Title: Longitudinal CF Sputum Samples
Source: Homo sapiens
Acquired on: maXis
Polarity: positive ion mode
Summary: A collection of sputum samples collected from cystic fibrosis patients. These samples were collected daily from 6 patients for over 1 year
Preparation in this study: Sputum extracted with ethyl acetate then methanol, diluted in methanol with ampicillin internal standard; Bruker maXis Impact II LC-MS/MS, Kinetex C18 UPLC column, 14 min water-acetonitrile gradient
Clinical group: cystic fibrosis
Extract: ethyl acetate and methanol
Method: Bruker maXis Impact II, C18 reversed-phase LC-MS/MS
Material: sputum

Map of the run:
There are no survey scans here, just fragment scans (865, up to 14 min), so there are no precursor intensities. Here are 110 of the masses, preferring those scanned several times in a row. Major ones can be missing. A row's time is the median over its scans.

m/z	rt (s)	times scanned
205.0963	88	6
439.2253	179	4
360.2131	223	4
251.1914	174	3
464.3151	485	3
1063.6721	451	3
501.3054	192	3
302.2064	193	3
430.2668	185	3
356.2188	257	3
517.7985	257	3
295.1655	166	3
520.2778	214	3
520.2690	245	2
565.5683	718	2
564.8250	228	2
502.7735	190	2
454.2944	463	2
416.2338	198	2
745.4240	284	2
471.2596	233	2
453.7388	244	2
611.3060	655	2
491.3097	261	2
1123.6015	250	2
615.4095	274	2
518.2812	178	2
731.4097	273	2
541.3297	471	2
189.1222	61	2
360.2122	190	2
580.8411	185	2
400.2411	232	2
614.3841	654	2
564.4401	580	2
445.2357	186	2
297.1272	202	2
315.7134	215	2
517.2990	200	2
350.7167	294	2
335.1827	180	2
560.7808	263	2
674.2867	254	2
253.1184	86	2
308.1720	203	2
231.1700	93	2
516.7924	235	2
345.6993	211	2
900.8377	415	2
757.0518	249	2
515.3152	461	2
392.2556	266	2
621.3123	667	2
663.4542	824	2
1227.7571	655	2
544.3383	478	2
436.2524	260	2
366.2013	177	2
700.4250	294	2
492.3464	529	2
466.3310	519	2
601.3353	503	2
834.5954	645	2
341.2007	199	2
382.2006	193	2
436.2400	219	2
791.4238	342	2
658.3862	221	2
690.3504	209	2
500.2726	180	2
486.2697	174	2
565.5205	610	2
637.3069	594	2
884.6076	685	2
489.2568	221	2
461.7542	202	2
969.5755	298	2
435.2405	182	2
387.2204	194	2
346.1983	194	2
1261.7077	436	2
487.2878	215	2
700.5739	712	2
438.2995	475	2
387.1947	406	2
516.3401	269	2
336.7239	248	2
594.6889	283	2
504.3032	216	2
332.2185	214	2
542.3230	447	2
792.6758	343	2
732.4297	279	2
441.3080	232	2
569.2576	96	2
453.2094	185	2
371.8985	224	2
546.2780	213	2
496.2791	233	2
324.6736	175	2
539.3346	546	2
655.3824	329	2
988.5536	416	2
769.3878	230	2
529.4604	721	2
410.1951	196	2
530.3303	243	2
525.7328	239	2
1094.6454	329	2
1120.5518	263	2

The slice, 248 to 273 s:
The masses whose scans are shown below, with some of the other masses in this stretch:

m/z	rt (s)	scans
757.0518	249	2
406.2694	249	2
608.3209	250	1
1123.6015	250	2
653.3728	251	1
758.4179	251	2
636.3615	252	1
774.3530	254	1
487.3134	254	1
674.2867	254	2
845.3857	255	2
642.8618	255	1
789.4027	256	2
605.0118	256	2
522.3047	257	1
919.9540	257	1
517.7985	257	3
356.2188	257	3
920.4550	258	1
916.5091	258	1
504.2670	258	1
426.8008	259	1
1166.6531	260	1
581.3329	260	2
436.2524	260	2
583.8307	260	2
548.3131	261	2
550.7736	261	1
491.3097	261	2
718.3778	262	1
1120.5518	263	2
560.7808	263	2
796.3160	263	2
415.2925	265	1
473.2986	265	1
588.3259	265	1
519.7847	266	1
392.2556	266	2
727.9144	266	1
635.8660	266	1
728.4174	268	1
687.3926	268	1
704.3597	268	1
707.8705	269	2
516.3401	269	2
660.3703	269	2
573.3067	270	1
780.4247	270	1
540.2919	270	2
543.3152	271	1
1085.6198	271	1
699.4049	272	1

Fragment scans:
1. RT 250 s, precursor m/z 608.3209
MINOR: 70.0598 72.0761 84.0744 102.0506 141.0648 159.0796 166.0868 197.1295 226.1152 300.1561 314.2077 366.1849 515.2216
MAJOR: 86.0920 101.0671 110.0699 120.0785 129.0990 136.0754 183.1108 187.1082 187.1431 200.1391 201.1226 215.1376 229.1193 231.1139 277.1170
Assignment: By mass alone: 166.0868 C9H12NO2+, 141.0648 C6H9N2O2+.

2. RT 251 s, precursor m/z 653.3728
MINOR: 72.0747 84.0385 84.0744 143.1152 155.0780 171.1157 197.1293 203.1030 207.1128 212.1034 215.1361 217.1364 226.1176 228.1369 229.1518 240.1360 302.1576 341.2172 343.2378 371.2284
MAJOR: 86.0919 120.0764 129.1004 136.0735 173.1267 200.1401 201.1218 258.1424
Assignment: By mass alone: 171.1157 C13H15+.

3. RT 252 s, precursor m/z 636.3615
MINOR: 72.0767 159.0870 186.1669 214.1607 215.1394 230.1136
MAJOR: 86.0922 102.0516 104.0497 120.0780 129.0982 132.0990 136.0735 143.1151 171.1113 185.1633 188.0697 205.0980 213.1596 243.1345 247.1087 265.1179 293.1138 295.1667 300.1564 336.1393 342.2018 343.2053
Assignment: Ion C31H50N5O9+, likely [M+H]+ of C31H49N5O9; structure open. Estimated probability 0.93.
Fragment ions:
- 104.0497 C7H6N+
- 159.0870 C5H11N4O2+
- 188.0697 C11H10NO2+
- 213.1596 C11H21N2O2+
- 215.1394 C10H19N2O3+
- 230.1136 C9H16N3O4+
- 243.1345 C11H19N2O4+
- 247.1087 C16H13N3+•
- 265.1179 C13H17N2O4+
- 293.1138 C14H17N2O5+
- 295.1667 C18H21N3O+•
- 342.2018 C16H28N3O5+

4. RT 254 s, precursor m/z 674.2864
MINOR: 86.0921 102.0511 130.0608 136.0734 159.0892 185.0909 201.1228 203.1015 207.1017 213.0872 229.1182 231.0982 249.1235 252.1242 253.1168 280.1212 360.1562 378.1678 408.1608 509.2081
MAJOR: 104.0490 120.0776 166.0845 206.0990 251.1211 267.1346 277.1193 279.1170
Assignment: Ion C32H44N5O9S+, likely [M+H]+ of C32H43N5O9S; structure open. Estimated probability 0.97. Class: Carboxylic acids and derivatives.
Fragment ions:
- 104.0490 C7H6N+
- 130.0608 C4H8N3O2+
- 166.0845 C7H10N4O+•
- 185.0909 C8H13N2O3+
- 203.1015 C8H15N2O4+
- 206.0990 C12H16NS+
- 213.0872 C9H13N2O4+
- 229.1182 C10H17N2O4+
- 231.0982 C9H15N2O5+
- 249.1235 C13H17N2O3+
- 251.1211 C13H19N2OS+
- 253.1168 C12H17N2O4+
- 267.1346 C13H19N2O4+
- 408.1608 C24H26NO3S+
Candidates for C32H43N5O9S [M+H]+, with the chance of each:
- 0.18 CSCCC(N)C(=O)NC(Cc1ccccc1)C(=O)NC(CCC(=O)O)C(=O)NC(C(=O)NC(Cc1ccccc1)C(=O)O)C(C)O (in silico)
- 0.82 other

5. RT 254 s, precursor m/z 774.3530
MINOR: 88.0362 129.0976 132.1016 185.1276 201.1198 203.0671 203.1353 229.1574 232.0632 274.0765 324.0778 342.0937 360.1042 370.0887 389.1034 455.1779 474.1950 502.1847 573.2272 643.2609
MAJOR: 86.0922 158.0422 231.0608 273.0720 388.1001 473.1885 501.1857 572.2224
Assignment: Best ion formula, uncertain: C32H52N7O15+. Estimated probability 0.55.
Fragment ions:
- 132.1016 C6H14NO2+
- 185.1276 C9H17N2O2+
- 203.0671 C8H7N6O+
- 229.1574 C16H21O+
- 455.1779 C19H27N4O9+
- 502.1847 C17H32N3O14+

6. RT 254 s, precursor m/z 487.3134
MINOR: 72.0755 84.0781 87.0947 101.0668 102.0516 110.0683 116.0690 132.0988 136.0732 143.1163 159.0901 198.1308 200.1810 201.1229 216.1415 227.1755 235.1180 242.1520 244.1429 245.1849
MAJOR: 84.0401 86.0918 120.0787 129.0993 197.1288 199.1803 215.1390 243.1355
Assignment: Ion C23H43N4O7+, likely [M+H]+ of C23H42N4O7; structure open. Estimated probability 0.76.
Fragment ions:
- 197.1288 C10H17N2O2+
- 199.1803 C11H23N2O+
- 215.1390 C10H19N2O3+
- 227.1755 C12H23N2O2+
- 243.1355 C14H17N3O+•
- 244.1429 C14H18N3O+
- 245.1849 C12H25N2O3+

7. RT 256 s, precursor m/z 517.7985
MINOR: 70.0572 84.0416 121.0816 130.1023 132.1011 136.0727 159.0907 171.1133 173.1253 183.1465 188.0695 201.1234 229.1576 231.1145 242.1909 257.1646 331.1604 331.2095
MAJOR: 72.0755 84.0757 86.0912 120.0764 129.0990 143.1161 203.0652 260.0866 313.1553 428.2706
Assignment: By mass alone: 159.0907 C10H11N2+.

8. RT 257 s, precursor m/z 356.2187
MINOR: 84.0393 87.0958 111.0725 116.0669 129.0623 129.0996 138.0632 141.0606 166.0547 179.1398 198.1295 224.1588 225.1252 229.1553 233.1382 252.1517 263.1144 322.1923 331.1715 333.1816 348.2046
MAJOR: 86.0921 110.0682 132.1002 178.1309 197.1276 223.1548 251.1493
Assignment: Best ion formula, uncertain: C17H30N3O5+.

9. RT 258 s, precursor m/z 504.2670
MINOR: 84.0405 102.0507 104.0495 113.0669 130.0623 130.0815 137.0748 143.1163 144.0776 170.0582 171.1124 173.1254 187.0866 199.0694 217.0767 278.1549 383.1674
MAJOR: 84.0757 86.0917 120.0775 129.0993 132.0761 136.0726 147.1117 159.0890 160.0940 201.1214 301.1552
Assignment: By mass alone: 147.1117 C6H15N2O2+, 104.0495 C7H6N+.

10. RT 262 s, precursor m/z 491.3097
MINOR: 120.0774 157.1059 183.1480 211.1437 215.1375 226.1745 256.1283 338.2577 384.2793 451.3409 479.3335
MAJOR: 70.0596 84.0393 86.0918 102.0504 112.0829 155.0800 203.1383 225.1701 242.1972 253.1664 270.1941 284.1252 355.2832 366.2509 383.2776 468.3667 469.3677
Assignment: Best ion formula, uncertain: C22H43N4O8+. This ion alone may not settle the call.

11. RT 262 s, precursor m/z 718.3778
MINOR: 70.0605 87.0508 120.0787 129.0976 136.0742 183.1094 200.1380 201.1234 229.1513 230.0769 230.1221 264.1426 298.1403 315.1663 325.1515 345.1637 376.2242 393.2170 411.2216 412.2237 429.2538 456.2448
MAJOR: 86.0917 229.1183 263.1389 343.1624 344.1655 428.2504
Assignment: Ion C34H52N7O10+, likely [M+H]+ of C34H51N7O10; structure open. Estimated probability 0.92.
Fragment ions:
- 183.1094 C4H15N4O4+
- 200.1380 C9H18N3O2+
- 263.1389 C14H19N2O3+
- 315.1663 C13H23N4O5+
- 456.2448 C20H34N5O7+

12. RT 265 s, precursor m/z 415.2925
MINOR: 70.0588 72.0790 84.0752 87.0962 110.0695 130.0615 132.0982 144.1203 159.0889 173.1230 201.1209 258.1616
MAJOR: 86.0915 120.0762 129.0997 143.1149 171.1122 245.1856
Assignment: Best ion formula, uncertain: C20H39N4O5+. The call may need more than this one scan.

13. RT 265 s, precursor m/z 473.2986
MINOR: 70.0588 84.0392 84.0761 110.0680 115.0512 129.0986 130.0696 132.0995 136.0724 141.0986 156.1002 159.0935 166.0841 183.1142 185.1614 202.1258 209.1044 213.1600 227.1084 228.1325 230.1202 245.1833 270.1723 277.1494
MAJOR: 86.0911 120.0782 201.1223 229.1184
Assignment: The ion is C22H41N4O7+. May be an in-source fragment. Estimated probability 0.93.
Fragment ions:
- 228.1325 C10H18N3O3+
- 229.1184 C10H17N2O4+

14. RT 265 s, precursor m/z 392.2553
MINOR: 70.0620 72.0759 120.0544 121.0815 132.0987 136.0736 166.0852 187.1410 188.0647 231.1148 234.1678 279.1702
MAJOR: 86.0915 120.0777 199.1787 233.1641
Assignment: Ion C21H34N3O4+, likely [M+H]+ of C21H33N3O4; structure open. Estimated probability 0.93. Class: Polypeptides. This scan alone may not settle the call.
Fragment ions:
- 166.0852 C9H12NO2+
- 233.1641 C14H21N2O+ loss of C7H13NO3
- 279.1702 C15H23N2O3+ loss of C6H11NO
Candidates for C21H33N3O4 [M+H]+, with the chance of each:
- 0.13 Leu-Leu-Phe, CC(C)CC(N)C(=O)NC(CC(C)C)C(=O)NC(Cc1ccccc1)C(=O)O
- 0.05 Ile-Leu-Phe, CCC(C)C(N)C(=O)NC(CC(C)C)C(=O)NC(Cc1ccccc1)C(=O)O
- 0.03 Ile-Ile-Phe, CCC(C)C(N)C(=O)NC(C(=O)NC(Cc1ccccc1)C(=O)O)C(C)CC
- 0.03 Leu-Ile-Phe, CCC(C)C(NC(=O)C(N)CC(C)C)C(=O)NC(Cc1ccccc1)C(=O)O
- 0.76 other

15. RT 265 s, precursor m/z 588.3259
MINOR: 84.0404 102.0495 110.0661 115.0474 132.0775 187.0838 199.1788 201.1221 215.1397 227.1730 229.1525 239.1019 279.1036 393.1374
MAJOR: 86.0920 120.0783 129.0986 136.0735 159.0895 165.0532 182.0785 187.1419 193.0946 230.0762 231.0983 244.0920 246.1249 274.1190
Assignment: Unassigned.

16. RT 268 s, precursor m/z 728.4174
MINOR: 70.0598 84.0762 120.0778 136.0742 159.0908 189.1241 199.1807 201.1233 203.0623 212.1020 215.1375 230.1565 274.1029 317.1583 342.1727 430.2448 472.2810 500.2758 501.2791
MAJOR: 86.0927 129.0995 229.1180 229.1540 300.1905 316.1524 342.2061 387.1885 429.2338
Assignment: Best ion formula, uncertain: C33H58N7O11+. This ion alone may not settle the call. Estimated probability 0.73.
Fragment ions:
- 159.0908 C10H11N2+
- 189.1241 C8H17N2O3+
- 199.1807 C11H23N2O+
- 212.1020 C9H14N3O3+
- 229.1540 C11H21N2O3+
- 300.1905 C14H26N3O4+
- 342.1727 C9H24N7O7+
- 342.2061 C21H28NO3+
- 501.2791 C24H41N2O9+

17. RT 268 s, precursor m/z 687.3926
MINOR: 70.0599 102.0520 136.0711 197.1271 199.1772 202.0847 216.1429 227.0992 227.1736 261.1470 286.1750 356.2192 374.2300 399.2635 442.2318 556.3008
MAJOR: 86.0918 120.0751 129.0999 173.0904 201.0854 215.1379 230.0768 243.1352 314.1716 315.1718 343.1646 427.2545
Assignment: Ion C31H55N6O11+, likely [M+H]+ of C31H54N6O11; structure open. Estimated probability 0.94.
Fragment ions:
- 197.1271 C10H17N2O2+
- 215.1379 C10H19N2O3+
- 230.0768 C8H12N3O5+
- 243.1352 C12H15N6+
- 261.1470 C16H21O3+
- 286.1750 C13H24N3O4+
- 399.2635 C24H35N2O3+
- 442.2318 C21H34N2O8+•
- 556.3008 C30H42N3O7+

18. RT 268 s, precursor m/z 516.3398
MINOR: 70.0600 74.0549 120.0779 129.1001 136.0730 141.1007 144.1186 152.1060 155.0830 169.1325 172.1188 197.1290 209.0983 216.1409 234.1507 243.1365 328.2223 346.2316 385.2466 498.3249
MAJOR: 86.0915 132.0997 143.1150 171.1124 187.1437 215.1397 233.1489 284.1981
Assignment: Ion C24H46N5O7+, likely [M+H]+ of C24H45N5O7; structure open. Estimated probability 0.96. Class: Carboxylic acids and derivatives.
Fragment ions:
- 152.1060 C9H14NO+
- 169.1325 C9H17N2O+
- 171.1124 C8H15N2O2+
- 187.1437 C9H19N2O2+
- 197.1290 C10H17N2O2+
- 215.1397 C10H19N2O3+
- 233.1489 C10H21N2O4+
- 243.1365 C16H19O2+
- 328.2223 C16H30N3O4+ loss of C8H16N2O3
- 346.2316 C16H32N3O5+ loss of C8H14N2O2
- 385.2466 C23H33N2O3+
- 498.3249 C24H44N5O6+ loss of H2O

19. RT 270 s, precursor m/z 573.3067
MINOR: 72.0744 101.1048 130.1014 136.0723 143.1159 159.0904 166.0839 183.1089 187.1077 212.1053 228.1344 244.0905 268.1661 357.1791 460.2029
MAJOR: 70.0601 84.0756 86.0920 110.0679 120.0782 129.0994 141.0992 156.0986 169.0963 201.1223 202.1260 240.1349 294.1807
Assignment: Unknown.

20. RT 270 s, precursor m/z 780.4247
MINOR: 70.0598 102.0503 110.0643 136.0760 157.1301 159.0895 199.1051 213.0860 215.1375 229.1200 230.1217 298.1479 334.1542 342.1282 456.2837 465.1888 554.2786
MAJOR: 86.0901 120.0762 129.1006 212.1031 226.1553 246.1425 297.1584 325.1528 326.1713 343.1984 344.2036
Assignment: Unassigned.

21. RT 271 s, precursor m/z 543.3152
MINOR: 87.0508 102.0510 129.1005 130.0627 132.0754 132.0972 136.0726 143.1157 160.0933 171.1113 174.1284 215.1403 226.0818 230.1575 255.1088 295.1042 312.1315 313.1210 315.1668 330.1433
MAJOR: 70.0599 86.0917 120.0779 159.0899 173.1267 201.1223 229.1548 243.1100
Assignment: Ion C24H43N6O8+, likely [M+H]+ of C24H42N6O8; structure open. Estimated probability 0.83.
Fragment ions:
- 226.0818 C9H12N3O4+
- 229.1548 C11H21N2O3+
- 255.1088 C10H15N4O4+
- 312.1315 C14H20N2O6+•
- 330.1433 C14H22N2O7+•

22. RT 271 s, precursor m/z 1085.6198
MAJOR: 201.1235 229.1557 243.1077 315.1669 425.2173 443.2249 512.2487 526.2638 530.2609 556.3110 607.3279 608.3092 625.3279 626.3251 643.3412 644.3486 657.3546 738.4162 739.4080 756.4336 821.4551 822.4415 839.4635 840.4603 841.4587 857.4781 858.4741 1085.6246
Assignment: Comes out with scan 21, and the two masses fit one molecule, C24H42N6O8, as [M+H]+ there and [2M+H]+ here. The ion is then C48H85N12O16+.
Fragment ions:
- 229.1557 C14H19N3+•
- 841.4587 C33H65N10O15+
- 1085.6246 C48H85N12O16+ precursor

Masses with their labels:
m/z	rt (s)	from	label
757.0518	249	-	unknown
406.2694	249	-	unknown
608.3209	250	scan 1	unknown
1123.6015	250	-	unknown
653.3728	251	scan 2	unknown
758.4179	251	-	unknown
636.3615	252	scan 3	probably C31H49N5O9 [M+H]+
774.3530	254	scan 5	tentatively C32H52N7O15+
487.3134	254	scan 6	probably C23H42N4O7 [M+H]+
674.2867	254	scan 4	probably C32H43N5O9S [M+H]+
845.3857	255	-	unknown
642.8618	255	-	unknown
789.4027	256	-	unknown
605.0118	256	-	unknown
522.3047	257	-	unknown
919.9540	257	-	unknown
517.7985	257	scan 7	unknown
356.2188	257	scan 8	tentatively C17H30N3O5+
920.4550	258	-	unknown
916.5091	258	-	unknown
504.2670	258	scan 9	unknown
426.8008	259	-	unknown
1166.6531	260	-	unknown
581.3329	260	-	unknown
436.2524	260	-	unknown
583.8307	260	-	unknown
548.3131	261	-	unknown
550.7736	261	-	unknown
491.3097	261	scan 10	tentatively C22H43N4O8+
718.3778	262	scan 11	probably C34H51N7O10 [M+H]+
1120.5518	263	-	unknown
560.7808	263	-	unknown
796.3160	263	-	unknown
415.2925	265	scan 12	tentatively C20H39N4O5+
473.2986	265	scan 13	C22H41N4O7+
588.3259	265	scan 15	unknown
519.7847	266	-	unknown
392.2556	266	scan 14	probably C21H33N3O4 [M+H]+
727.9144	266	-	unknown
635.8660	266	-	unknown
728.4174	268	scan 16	tentatively C33H58N7O11+
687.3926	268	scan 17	probably C31H54N6O11 [M+H]+
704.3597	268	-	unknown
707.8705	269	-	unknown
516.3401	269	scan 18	probably C24H45N5O7 [M+H]+
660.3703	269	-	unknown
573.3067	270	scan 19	unknown
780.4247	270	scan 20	unknown
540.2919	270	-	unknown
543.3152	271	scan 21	probably C24H42N6O8 [M+H]+
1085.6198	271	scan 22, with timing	probably [2M+H]+ of the molecule that gives 543.3152 (C24H42N6O8)
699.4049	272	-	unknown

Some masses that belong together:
- At 271 s, 2 masses probably come from one molecule, C24H42N6O8: 543.3152 [M+H]+ and 1085.6198 [2M+H]+.